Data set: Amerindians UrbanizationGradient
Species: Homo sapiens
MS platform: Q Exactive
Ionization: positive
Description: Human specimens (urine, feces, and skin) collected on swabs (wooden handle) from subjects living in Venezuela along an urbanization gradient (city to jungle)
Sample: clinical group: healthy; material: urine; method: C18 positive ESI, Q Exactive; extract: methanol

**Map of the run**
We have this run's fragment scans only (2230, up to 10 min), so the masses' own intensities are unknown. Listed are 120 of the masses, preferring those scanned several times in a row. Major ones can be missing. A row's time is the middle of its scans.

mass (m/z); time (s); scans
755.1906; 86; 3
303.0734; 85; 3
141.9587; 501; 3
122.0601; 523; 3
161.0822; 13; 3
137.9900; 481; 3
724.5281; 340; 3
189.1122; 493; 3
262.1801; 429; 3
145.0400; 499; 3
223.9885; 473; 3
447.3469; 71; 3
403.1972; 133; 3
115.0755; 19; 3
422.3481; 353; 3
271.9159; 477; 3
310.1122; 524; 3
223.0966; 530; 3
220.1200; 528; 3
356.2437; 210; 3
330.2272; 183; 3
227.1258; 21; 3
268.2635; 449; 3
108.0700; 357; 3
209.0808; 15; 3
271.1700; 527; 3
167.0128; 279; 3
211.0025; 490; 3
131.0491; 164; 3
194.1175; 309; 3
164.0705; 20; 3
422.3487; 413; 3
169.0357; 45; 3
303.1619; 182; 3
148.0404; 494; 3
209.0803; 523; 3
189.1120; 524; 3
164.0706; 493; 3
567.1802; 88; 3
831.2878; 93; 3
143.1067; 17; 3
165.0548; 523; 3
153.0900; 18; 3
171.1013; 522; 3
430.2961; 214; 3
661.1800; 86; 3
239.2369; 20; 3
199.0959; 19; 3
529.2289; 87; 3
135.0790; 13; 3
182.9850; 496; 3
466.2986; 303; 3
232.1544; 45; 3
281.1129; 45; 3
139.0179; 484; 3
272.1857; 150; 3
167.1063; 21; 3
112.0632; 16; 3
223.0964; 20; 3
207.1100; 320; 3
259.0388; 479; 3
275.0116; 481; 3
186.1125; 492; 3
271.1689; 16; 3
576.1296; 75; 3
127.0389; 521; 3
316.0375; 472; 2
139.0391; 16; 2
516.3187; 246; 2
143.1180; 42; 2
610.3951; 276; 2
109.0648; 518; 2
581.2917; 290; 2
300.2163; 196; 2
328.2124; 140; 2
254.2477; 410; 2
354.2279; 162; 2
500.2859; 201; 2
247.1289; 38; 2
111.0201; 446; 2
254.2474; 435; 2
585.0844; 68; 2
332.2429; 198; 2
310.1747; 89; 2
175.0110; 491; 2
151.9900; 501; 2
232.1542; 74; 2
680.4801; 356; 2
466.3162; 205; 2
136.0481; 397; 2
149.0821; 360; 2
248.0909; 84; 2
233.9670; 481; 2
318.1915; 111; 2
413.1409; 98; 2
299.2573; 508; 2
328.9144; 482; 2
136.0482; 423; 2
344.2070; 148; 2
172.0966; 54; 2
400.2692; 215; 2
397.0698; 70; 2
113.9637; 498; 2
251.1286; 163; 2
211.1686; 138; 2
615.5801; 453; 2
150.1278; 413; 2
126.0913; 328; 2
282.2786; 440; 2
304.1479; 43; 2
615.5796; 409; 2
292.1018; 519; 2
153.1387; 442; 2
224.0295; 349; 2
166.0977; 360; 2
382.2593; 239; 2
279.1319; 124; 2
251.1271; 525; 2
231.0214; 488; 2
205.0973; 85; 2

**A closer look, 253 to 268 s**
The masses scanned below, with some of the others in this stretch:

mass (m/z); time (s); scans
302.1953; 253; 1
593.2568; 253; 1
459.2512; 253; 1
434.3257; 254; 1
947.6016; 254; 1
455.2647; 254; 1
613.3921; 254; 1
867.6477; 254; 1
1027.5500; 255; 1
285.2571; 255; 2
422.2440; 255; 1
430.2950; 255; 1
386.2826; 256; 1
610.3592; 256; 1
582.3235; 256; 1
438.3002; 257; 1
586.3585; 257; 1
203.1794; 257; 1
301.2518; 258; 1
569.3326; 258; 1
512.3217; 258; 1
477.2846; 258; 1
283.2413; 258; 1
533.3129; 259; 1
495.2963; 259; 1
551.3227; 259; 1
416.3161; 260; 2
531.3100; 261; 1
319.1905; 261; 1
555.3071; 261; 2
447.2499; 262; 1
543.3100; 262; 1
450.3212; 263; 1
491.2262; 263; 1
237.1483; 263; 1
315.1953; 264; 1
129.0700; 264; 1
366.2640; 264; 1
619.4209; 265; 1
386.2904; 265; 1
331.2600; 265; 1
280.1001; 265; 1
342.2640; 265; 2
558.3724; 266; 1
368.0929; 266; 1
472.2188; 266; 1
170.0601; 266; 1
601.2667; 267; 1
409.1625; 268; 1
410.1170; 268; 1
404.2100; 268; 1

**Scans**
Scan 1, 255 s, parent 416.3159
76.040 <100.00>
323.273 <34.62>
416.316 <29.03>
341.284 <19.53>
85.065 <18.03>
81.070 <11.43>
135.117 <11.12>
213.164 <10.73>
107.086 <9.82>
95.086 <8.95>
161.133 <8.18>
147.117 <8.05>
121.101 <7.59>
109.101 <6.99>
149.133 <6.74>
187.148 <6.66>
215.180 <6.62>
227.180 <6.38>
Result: Ion formula C26H42NO3+; adduct and structure open. Class: Steroids and steroid derivatives.
Peak assignments: 76.040: C2H6NO2+; 81.070: C6H9+; 85.065: C5H9O+; 95.086: C7H11+; 107.086: C8H11+; 109.101: C8H13+; 121.101: C9H13+; 135.117: C10H15+; 147.117: C11H15+; 149.133: C11H17+; 161.133: C12H17+; 187.148: C14H19+; 213.164: C16H21+; 215.180: C16H23+; 227.180: C17H23+; 323.273: C24H35+; 341.284: C24H37O+; 416.316: precursor

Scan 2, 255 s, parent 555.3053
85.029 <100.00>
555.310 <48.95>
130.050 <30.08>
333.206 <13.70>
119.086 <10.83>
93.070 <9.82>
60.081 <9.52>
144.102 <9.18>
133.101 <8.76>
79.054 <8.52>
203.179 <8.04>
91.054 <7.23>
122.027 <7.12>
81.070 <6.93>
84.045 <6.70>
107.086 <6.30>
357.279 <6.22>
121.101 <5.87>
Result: Low-mass fragments fit 133.101 C10H13+, 130.050 C5H8NO3+, 121.101 C9H13+, 119.086 C9H11+, 107.086 C8H11+, 93.070 C7H9+, 91.054 C7H7+, 85.029 C4H5O2+, 84.045 C4H6NO+, 81.070 C6H9+, 79.054 C6H7+, 60.081 C3H10N+. Commonly read as 85.029 (the acylcarnitine marker), though other structures fit. Candidate ion formulas, none certain: C31H43N2O7+, score 0.26. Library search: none.

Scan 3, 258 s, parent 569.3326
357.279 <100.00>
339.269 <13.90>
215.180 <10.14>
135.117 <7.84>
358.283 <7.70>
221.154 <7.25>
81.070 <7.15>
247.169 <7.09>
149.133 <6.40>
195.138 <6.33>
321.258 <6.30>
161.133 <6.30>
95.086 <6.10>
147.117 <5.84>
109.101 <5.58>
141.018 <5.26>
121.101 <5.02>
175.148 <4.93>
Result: Likely CC(CCC(=O)O)C1CCC2C3C(O)CC4CC(OC5OC(C(=O)O)C(O)C(O)C5O)CCC4(C)C3CCC12C or a close isomer (C30H48O10, [M+H]+). Class: Steroids and steroid derivatives.
Peak assignments: 81.070: C6H9+; 95.086: C7H11+; 109.101: C8H13+; 121.101: C9H13+; 135.117: C10H15+; 141.018: C6H5O4+; 147.117: C11H15+; 149.133: C11H17+; 161.133: C12H17+; 175.148: C13H19+; 195.138: C12H19O2+; 215.180: C16H23+; 221.154: C14H21O2+; 247.169: C16H23O2+; 339.269: C24H35O+; 357.279: C24H37O2+

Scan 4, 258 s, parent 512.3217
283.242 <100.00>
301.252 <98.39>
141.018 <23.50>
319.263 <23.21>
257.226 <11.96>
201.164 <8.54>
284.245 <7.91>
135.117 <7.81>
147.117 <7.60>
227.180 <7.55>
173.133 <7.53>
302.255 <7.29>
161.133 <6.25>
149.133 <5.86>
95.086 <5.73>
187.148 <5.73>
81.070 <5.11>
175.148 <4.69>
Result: C27H46NO8+; most likely C27H42O8 as [M+NH4]+. No structure assigned. Class: Steroids and steroid derivatives.
Peak assignments: 81.070: C6H9+; 95.086: C7H11+; 135.117: C10H15+; 141.018: C6H5O4+; 147.117: C11H15+; 149.133: C11H17+; 161.133: C12H17+; 173.133: C13H17+; 175.148: C13H19+; 187.148: C14H19+; 201.164: C15H21+; 227.180: C17H23+; 257.226: C19H29+; 283.242: C21H31+; 301.252: C21H33O+; 319.263: C21H35O2+
Possible structures for C27H42O8 [M+NH4]+ (probability): CC(=O)C1CCC2C3CCC4CC(OC5OC(C(=O)O)C(O)C(O)C5O)CCC4(C)C3CCC12C (in silico) (19%); something else (81%)

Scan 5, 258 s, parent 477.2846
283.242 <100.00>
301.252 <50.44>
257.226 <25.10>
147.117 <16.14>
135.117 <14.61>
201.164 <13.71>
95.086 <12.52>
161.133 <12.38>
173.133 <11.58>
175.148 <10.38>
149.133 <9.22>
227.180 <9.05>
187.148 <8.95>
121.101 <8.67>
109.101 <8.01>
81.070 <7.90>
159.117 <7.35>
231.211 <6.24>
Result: Comes out with scan 4, and together they fit one molecule, C27H42O8, as [M+NH4]+ there and [M+H-H2O]+ here. The ion is then C27H41O7+.
Peak assignments: 81.070: C6H9+; 95.086: C7H11+; 109.101: C8H13+; 121.101: C9H13+; 135.117: C10H15+; 147.117: C11H15+; 149.133: C11H17+; 159.117: C12H15+; 161.133: C12H17+; 173.133: C13H17+; 175.148: C13H19+; 187.148: C14H19+; 201.164: C15H21+; 227.180: C17H23+; 231.211: C17H27+; 257.226: C19H29+; 283.242: C21H31+; 301.252: C21H33O+

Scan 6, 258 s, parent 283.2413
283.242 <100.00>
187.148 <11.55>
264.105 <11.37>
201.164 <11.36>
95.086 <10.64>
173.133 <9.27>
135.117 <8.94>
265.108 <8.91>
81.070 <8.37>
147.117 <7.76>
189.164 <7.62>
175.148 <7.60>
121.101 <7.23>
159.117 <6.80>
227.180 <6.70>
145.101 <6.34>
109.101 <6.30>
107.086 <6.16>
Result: Ion formula C21H31+; adduct and structure open.
Peak assignments: 81.070: C6H9+; 95.086: C7H11+; 107.086: C8H11+; 109.101: C8H13+; 121.101: C9H13+; 135.117: C10H15+; 145.101: C11H13+; 147.117: C11H15+; 159.117: C12H15+; 173.133: C13H17+; 175.148: C13H19+; 187.148: C14H19+; 189.164: C14H21+; 201.164: C15H21+; 227.180: C17H23+; 283.242: precursor
Possible structures for C21H34O2 [M+H-2H2O]+ (probability): C=CC1CCC2C3C(O)CC4CC(O)CCC4(C)C3CCC12C (13%); C=CC1CCC2C3CCC4CC(O)CCC4(C)C3CC(O)C12C (9%); something else (78%)

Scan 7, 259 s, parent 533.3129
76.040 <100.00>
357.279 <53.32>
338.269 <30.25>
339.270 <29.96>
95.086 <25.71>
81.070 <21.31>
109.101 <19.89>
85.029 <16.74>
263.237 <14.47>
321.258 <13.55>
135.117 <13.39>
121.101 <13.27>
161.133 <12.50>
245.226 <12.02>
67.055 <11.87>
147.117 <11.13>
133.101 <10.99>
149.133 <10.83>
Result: Tentative composition C30H45O8+. Another ion of the same compound would help confirm this.
Peak assignments: 67.055: C5H7+; 81.070: C6H9+; 85.029: C4H5O2+; 95.086: C7H11+; 109.101: C8H13+; 121.101: C9H13+; 133.101: C10H13+; 135.117: C10H15+; 147.117: C11H15+; 149.133: C11H17+; 161.133: C12H17+; 245.226: C18H29+; 263.237: C18H31O+; 321.258: C24H33+; 339.270: C24H35O+; 357.279: C24H37O2+

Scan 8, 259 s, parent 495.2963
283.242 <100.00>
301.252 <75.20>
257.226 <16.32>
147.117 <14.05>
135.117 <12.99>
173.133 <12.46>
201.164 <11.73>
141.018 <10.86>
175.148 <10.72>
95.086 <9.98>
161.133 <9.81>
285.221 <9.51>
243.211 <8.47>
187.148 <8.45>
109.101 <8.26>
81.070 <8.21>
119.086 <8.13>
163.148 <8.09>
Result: Elutes with scan 4, and together they fit one molecule, C27H42O8, as [M+NH4]+ there and [M+H]+ here. That would make the ion C27H43O8+.
Peak assignments: 81.070: C6H9+; 95.086: C7H11+; 109.101: C8H13+; 119.086: C9H11+; 135.117: C10H15+; 141.018: C6H5O4+; 147.117: C11H15+; 161.133: C12H17+; 163.148: C12H19+; 173.133: C13H17+; 175.148: C13H19+; 187.148: C14H19+; 201.164: C15H21+; 243.211: C18H27+; 257.226: C19H29+; 283.242: C21H31+; 285.221: C20H29O+; 301.252: C21H33O+
Possible structures for C27H42O8 [M+H]+ (probability): CC(=O)C1CCC2C3CCC4CC(OC5OC(C(=O)O)C(O)C(O)C5O)CCC4(C)C3CCC12C (in silico) (19%); something else (81%)

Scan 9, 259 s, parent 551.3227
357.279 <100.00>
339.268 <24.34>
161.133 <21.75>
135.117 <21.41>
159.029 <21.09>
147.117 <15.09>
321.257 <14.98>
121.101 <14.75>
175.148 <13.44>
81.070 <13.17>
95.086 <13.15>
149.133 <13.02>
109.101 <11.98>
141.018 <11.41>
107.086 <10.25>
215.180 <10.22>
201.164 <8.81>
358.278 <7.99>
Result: Comes out with scan 3, and together they fit one molecule, C30H48O10, as [M+H]+ there and [M+H-H2O]+ here. So this ion is probably C30H47O9+.
Peak assignments: 81.070: C6H9+; 95.086: C7H11+; 107.086: C8H11+; 109.101: C8H13+; 121.101: C9H13+; 135.117: C10H15+; 141.018: C6H5O4+; 147.117: C11H15+; 149.133: C11H17+; 159.029: C6H7O5+; 161.133: C12H17+; 175.148: C13H19+; 201.164: C15H21+; 215.180: C16H23+; 321.257: C24H33+; 339.268: C24H35O+; 357.279: C24H37O2+

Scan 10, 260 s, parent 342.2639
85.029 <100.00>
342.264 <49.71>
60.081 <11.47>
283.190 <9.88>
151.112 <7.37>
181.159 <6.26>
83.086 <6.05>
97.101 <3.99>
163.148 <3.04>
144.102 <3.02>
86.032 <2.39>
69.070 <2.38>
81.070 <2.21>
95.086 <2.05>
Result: [M+H]+ of CAR 12:1, C19H35NO4 (rule-based lipid annotation).
Peak assignments: 60.081: C3H10N+; 83.086: C6H11+; 85.029: C4H5O2+; 151.112: C10H15O+; 181.159: C12H21O+; 283.190: C16H27O4+; 342.264: precursor

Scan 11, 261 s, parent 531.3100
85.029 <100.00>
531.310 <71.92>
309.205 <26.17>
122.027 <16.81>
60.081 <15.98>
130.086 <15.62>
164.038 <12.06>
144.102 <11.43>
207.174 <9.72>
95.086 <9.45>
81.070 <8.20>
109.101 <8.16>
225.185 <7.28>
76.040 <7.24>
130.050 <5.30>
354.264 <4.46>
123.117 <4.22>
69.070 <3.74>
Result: Candidate ion formulas, none certain: C26H47N2O7S+, score 0.51. Under C26H47N2O7S+: fragment formulas: 354.264 C20H36NO4+, 309.205 C18H29O4+, 225.185 C14H25O2+, 207.174 C14H23O+, 164.038 C5H10NO3S+, 144.102 C7H14NO2+, 130.086 C6H12NO2+, 130.050 C5H8NO3+, 123.117 C9H15+, 122.027 C3H8NO2S+, 109.101 C8H13+, 95.086 C7H11+, 85.029 C4H5O2+, 81.070 C6H9+, 76.040 C2H6NO2+, 60.081 C3H10N+. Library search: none.

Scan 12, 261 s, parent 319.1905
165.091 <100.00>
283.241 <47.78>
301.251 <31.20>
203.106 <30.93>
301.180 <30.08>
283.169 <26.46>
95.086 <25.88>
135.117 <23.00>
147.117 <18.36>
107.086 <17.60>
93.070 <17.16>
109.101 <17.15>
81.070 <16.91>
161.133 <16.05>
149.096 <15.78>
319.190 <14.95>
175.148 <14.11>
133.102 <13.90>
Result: Ion formula C19H27O4+; adduct and structure open.
Peak assignments: 81.070: C6H9+; 93.070: C7H9+; 95.086: C7H11+; 107.086: C8H11+; 109.101: C8H13+; 133.102: C10H13+; 135.117: C10H15+; 147.117: C11H15+; 149.096: C10H13O+; 161.133: C12H17+; 165.091: C10H13O2+; 175.148: C13H19+; 203.106: C13H15O2+; 283.169: C19H23O2+; 301.180: C19H25O3+; 319.190: precursor

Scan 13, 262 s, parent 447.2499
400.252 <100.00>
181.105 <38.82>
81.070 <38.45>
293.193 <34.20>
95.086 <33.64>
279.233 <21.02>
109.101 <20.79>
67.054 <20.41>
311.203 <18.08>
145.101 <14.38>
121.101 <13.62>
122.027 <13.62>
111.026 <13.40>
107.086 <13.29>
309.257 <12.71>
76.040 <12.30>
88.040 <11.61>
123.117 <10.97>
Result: C21H39N2O6S+; most likely C21H38N2O6S as [M+H]+. No structure assigned.
Peak assignments: 67.054: C5H7+; 76.040: C2H6NO2+; 81.070: C6H9+; 88.040: C3H6NO2+; 95.086: C7H11+; 107.086: C8H11+; 109.101: C8H13+; 111.026: C6H7S+; 121.101: C9H13+; 122.027: C3H8NO2S+; 123.117: C9H15+; 145.101: C11H13+; 181.105: C11H17S+; 279.233: C18H31O2+; 293.193: C18H29OS+; 311.203: C18H31O2S+
Possible structures for C21H38N2O6S [M+H]+ (probability): 10-cys-9-nitro-octadecenoic acid, CCCCCCC=CC(SCC(N)C(=O)O)C(CCCCCCCC(=O)O)[N+](=O)[O-] (15%); 12-cys-9-nitro-octadecenoic acid, CCCCCCC(CC=C(CCCCCCCC(=O)O)[N+](=O)[O-])SCC(N)C(=O)O (9%); 9-Cys-12-nitro-octadecenoic acid, CCCCCCC(=CCC(CCCCCCCC(=O)O)SCC(N)C(=O)O)[N+](=O)[O-] (7%); 11-cys-12-nitro-octadecenoic acid, CCCCCCC(C(C=CCCCCCCCC(=O)O)SCC(N)C(=O)O)[N+](=O)[O-] (5%); something else (64%)

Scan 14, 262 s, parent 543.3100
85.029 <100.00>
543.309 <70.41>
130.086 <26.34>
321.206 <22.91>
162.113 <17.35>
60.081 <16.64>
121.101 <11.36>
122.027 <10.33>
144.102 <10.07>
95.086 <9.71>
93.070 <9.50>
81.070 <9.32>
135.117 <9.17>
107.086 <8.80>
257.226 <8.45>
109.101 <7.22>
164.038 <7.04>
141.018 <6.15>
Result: Candidate ion formulas, none certain: C27H47N2O7S+, score 0.63. Under C27H47N2O7S+: fragments: 321.206 C19H29O4+, 257.226 C19H29+, 164.038 C5H10NO3S+, 162.113 C7H16NO3+, 144.102 C7H14NO2+, 141.018 C6H5O4+, 135.117 C10H15+, 130.086 C6H12NO2+, 122.027 C3H8NO2S+, 121.101 C9H13+, 109.101 C8H13+, 107.086 C8H11+, 95.086 C7H11+, 93.070 C7H9+, 85.029 C4H5O2+, 81.070 C6H9+, 60.081 C3H10N+. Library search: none.

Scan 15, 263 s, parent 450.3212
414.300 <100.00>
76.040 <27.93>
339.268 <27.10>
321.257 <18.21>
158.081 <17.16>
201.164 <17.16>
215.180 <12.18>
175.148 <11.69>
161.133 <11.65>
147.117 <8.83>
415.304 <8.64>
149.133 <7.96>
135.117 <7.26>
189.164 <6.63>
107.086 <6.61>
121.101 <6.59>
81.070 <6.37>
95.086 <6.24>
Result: C26H43NO5, seen as [M+H]+. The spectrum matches Glycoursodeoxycholic acid, C12(C)CCC(O)CC1CC(O)C1C2CCC2(C)C(C(C)CCC(=O)NCC(=O)O)CCC12 (MSI level 2). The isomer glycodeoxycholic acid (CC(CCC(=O)NCC(=O)O)C1CCC2C3CCC4CC(O)CCC4(C)C3CC(O)C12C) fits about as well. Class: Lipids and lipid-like molecules / Steroids and steroid derivatives.
Peak assignments: 76.040: C2H6NO2+; 81.070: C6H9+; 95.086: C7H11+; 107.086: C8H11+; 121.101: C9H13+; 135.117: C10H15+; 147.117: C11H15+; 149.133: C11H17+; 158.081: C7H12NO3+; 161.133: C12H17+; 175.148: C13H19+; 189.164: C14H21+; 201.164: C15H21+; 215.180: C16H23+; 321.257: C24H33+; 339.268: C24H35O+; 414.300: C26H40NO3+

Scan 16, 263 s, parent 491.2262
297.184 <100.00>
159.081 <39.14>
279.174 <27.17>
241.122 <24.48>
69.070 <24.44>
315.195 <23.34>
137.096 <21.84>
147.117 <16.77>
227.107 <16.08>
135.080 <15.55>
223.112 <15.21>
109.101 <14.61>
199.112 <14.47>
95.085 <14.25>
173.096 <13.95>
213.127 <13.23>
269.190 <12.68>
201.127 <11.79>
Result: C26H35O9+; most likely C26H34O9 as [M+H]+. No structure assigned.
Peak assignments: 69.070: C5H9+; 95.085: C7H11+; 109.101: C8H13+; 135.080: C9H11O+; 137.096: C9H13O+; 147.117: C11H15+; 159.081: C11H11O+; 173.096: C12H13O+; 199.112: C14H15O+; 201.127: C14H17O+; 213.127: C15H17O+; 223.112: C16H15O+; 227.107: C15H15O2+; 241.122: C16H17O2+; 269.190: C19H25O+; 279.174: C20H23O+; 297.184: C20H25O2+; 315.195: C20H27O3+
Possible structures for C26H34O9 [M+H]+ (probability): 4-Ketoretinoic acid glucuronide, CC(C=CC1=C(C)C(=O)CCC1(C)C)=CC=CC(C)=CC(=O)OC1OC(C(=O)O)C(O)C(O)C1O (43%); 4-Oxo-9-cis-retinoyl-beta-glucuronide, CC(C=CC1=C(C)CCC(=O)C1(C)C)=CC=CC(C)=CC(=O)OC1OC(C(=O)O)C(O)C(O)C1O (10%); something else (47%)

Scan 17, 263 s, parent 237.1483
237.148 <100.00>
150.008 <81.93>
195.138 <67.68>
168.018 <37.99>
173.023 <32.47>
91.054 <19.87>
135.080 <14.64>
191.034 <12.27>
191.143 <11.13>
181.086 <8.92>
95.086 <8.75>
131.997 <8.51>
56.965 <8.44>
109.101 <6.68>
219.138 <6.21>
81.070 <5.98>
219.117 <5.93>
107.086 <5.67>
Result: Ion formula C14H21O3+; adduct and structure open.

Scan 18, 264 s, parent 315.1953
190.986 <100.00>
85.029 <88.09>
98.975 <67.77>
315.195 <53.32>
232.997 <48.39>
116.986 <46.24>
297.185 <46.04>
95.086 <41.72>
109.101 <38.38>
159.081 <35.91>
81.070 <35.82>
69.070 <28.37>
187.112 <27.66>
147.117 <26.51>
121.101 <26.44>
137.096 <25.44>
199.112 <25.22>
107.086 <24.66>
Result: C20H27O3+; most likely C20H26O3 as [M+H]+. No structure assigned.
Peak assignments: 69.070: C5H9+; 81.070: C6H9+; 85.029: C4H5O2+; 95.086: C7H11+; 107.086: C8H11+; 109.101: C8H13+; 121.101: C9H13+; 137.096: C9H13O+; 147.117: C11H15+; 159.081: C11H11O+; 187.112: C13H15O+; 199.112: C14H15O+; 297.185: C20H25O2+; 315.195: precursor
Possible structures for C20H26O3 [M+H]+ (probability): 4-Oxoretinoic acid, CC(C=CC1=C(C)C(=O)CCC1(C)C)=CC=CC(C)=CC(=O)O (10%); something else (90%)

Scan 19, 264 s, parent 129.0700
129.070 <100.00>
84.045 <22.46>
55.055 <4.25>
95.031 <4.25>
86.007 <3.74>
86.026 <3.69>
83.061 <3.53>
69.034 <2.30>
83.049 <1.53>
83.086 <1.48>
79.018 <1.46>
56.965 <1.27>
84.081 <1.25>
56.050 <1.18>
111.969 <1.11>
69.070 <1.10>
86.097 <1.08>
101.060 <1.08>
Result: Tentative composition C10H9+.

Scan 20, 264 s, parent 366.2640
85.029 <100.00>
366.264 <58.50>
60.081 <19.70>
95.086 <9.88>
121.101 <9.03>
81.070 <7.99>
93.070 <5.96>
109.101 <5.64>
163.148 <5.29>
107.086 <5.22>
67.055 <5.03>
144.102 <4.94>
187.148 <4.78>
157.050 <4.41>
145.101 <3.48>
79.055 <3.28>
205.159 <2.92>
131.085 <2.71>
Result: acylcarnitine; CAR 14:3; C21H35NO4; [M+H]+.
Peak assignments: 60.081: C3H10N+; 67.055: C5H7+; 81.070: C6H9+; 85.029: C4H5O2+; 93.070: C7H9+; 95.086: C7H11+; 107.086: C8H11+; 109.101: C8H13+; 121.101: C9H13+; 144.102: C7H14NO2+; 157.050: C7H9O4+; 163.148: C12H19+; 187.148: C14H19+; 366.264: precursor

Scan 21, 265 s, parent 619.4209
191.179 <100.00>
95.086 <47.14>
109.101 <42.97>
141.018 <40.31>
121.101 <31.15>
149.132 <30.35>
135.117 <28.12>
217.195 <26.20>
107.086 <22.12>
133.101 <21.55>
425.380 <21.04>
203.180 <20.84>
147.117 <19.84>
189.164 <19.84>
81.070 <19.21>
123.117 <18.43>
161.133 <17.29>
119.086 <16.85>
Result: C36H59O8+; most likely C36H58O8 as [M+H]+. No structure assigned.
Peak assignments: 81.070: C6H9+; 95.086: C7H11+; 107.086: C8H11+; 109.101: C8H13+; 119.086: C9H11+; 121.101: C9H13+; 123.117: C9H15+; 133.101: C10H13+; 135.117: C10H15+; 141.018: C6H5O4+; 147.117: C11H15+; 149.132: C11H17+; 161.133: C12H17+; 189.164: C14H21+; 191.179: C14H23+; 203.180: C15H23+; 217.195: C16H25+; 425.380: C30H49O+

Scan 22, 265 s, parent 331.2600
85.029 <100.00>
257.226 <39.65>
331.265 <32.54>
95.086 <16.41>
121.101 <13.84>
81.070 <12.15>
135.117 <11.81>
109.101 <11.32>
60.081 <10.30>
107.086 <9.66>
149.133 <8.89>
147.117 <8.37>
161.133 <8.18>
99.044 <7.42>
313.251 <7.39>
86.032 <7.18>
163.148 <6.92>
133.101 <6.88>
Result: Tentative composition C22H35O2+.
Peak assignments: 81.070: C6H9+; 85.029: C4H5O2+; 95.086: C7H11+; 99.044: C5H7O2+; 107.086: C8H11+; 109.101: C8H13+; 121.101: C9H13+; 133.101: C10H13+; 135.117: C10H15+; 147.117: C11H15+; 149.133: C11H17+; 161.133: C12H17+; 163.148: C12H19+; 257.226: C19H29+; 313.251: C22H33O+; 331.265: precursor

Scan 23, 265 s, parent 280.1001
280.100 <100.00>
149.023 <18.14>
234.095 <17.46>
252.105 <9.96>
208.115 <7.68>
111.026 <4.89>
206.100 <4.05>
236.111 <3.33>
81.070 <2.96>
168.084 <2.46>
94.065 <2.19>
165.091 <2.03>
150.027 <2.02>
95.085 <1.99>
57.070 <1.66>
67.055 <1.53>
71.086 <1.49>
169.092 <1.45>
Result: Ion formula C14H18NO3S+; adduct and structure open.
Peak assignments: 57.070: C4H9+; 67.055: C5H7+; 71.086: C5H11+; 81.070: C6H9+; 94.065: C6H8N+; 95.085: C7H11+; 111.026: C6H7S+; 149.023: C8H5O3+; 165.091: C10H13O2+; 168.084: C9H14NS+; 206.100: C12H16NS+; 208.115: C12H18NS+; 234.095: C13H16NOS+; 236.111: C13H18NOS+; 252.105: C13H18NO2S+; 280.100: precursor

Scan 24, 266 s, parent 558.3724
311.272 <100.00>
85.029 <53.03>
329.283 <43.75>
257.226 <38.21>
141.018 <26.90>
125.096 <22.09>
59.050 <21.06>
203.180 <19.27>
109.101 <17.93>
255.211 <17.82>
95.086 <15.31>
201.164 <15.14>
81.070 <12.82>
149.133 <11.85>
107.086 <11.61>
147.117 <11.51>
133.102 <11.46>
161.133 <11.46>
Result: Low-mass fragments fit 161.133 C12H17+, 149.133 C11H17+, 147.117 C11H15+, 133.102 C10H13+, 125.096 C8H13O+, 109.101 C8H13+, 107.086 C8H11+, 95.086 C7H11+, 85.029 C4H5O2+, 81.070 C6H9+, 59.050 C3H7O+. No confident formula. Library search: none.

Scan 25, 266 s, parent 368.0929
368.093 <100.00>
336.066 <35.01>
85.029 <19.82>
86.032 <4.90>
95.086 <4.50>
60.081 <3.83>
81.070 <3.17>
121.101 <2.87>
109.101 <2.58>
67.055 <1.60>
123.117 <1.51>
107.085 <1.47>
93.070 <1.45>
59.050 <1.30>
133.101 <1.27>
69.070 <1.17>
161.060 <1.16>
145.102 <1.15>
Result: Neutral losses: CH4O to 336.066. Candidate ion formulas, none certain: C20H15FNO5+, score 0.65; C23H14NO4+, score 0.09. If right, neutral C20H14FNO5, [M+H]+. Under C20H15FNO5+: fragment formulas: 336.066 C19H11FNO4+, 93.070 C7H9+, 85.029 C4H5O2+, 81.070 C6H9+, 67.055 C5H7+. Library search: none.

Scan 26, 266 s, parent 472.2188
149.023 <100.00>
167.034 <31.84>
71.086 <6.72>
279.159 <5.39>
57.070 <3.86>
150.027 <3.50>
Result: C22H34NO10+; most likely C22H30O10 as [M+NH4]+. No structure assigned. Class: Organooxygen compounds.
Peak assignments: 71.086: C5H11+; 149.023: C8H5O3+; 167.034: C8H7O4+; 279.159: C16H23O4+
Possible structures for C22H30O10 [M+NH4]+ (probability): CCCCC(CC)COC(=O)c1ccccc1C(=O)OC1OC(C(=O)O)C(O)C(O)C1O (28%); something else (72%)

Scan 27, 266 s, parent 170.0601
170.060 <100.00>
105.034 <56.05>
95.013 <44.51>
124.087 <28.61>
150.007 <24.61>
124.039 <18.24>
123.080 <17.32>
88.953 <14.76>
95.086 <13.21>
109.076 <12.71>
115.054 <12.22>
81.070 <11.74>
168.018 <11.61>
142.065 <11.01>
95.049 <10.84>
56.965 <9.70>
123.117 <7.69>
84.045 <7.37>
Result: Tentative composition C11H8NO+. The call may need more than this one scan.

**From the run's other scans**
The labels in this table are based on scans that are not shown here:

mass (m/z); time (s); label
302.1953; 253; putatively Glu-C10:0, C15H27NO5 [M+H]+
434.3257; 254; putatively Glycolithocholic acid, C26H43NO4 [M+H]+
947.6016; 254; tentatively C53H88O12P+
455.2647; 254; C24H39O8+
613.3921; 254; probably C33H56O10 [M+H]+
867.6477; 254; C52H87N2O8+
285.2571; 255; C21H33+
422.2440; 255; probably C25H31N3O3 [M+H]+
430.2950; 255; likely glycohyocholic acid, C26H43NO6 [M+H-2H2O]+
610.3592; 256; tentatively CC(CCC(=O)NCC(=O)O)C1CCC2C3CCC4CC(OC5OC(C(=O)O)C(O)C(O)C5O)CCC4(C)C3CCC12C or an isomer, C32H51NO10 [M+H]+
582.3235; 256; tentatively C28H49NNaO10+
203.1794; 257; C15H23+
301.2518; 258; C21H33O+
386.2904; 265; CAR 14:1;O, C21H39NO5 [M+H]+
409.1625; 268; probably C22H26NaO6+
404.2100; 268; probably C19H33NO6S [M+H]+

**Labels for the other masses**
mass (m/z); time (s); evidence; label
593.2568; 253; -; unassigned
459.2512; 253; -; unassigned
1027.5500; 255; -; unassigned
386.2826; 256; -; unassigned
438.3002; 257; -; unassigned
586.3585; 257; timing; probably [M+NH4]+ of the molecule that gives 569.3326 (C30H48O10)
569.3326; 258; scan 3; likely CC(CCC(=O)O)C1CCC2C3C(O)CC4CC(OC5OC(C(=O)O)C(O)C(O)C5O)CCC4(C)C3CCC12C or an isomer, C30H48O10 [M+H]+
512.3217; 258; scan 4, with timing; probably [M+NH4]+ of the molecule that gives 495.2963 (C27H42O8)
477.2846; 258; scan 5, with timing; probably [M+H-H2O]+ of the molecule that gives 495.2963 (C27H42O8)
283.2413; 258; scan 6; C21H31+
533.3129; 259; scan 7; tentatively C30H45O8+
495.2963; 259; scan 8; probably C27H42O8 [M+H]+
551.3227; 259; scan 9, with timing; probably [M+H-H2O]+ of the molecule that gives 569.3326 (C30H48O10)
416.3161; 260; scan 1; C26H42NO3+
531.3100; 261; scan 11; unassigned
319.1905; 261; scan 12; C19H27O4+
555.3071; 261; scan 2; unassigned
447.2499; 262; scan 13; probably C21H38N2O6S [M+H]+
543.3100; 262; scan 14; unassigned
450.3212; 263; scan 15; putatively Glycoursodeoxycholic acid or an isomer, C26H43NO5 [M+H]+
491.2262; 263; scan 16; probably C26H34O9 [M+H]+
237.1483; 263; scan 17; probably C14H21O3+
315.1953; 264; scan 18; probably C20H26O3 [M+H]+
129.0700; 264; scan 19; tentatively C10H9+
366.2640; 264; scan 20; CAR 14:3, C21H35NO4 [M+H]+
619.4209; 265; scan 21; probably C36H58O8 [M+H]+
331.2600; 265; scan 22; tentatively C22H35O2+
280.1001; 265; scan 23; C14H18NO3S+
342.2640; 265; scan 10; CAR 12:1, C19H35NO4 [M+H]+
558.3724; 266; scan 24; unassigned
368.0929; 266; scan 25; unassigned
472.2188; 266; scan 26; probably C22H30O10 [M+NH4]+
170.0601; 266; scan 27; tentatively C11H8NO+
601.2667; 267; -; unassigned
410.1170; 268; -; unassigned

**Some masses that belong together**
- At 258 s, 3 masses probably come from one molecule, likely CC(CCC(=O)O)C1CCC2C3C(O)CC4CC(OC5OC(C(=O)O)C(O)C(O)C5O)CCC4(C)C3CCC12C or an isomer (C30H48O10): 569.3326 [M+H]+, 586.3585 [M+NH4]+ and 551.3227 [M+H-H2O]+.
- At 259 s, 3 masses probably come from one molecule, C27H42O8: 495.2963 [M+H]+, 512.3217 [M+NH4]+ and 477.2846 [M+H-H2O]+.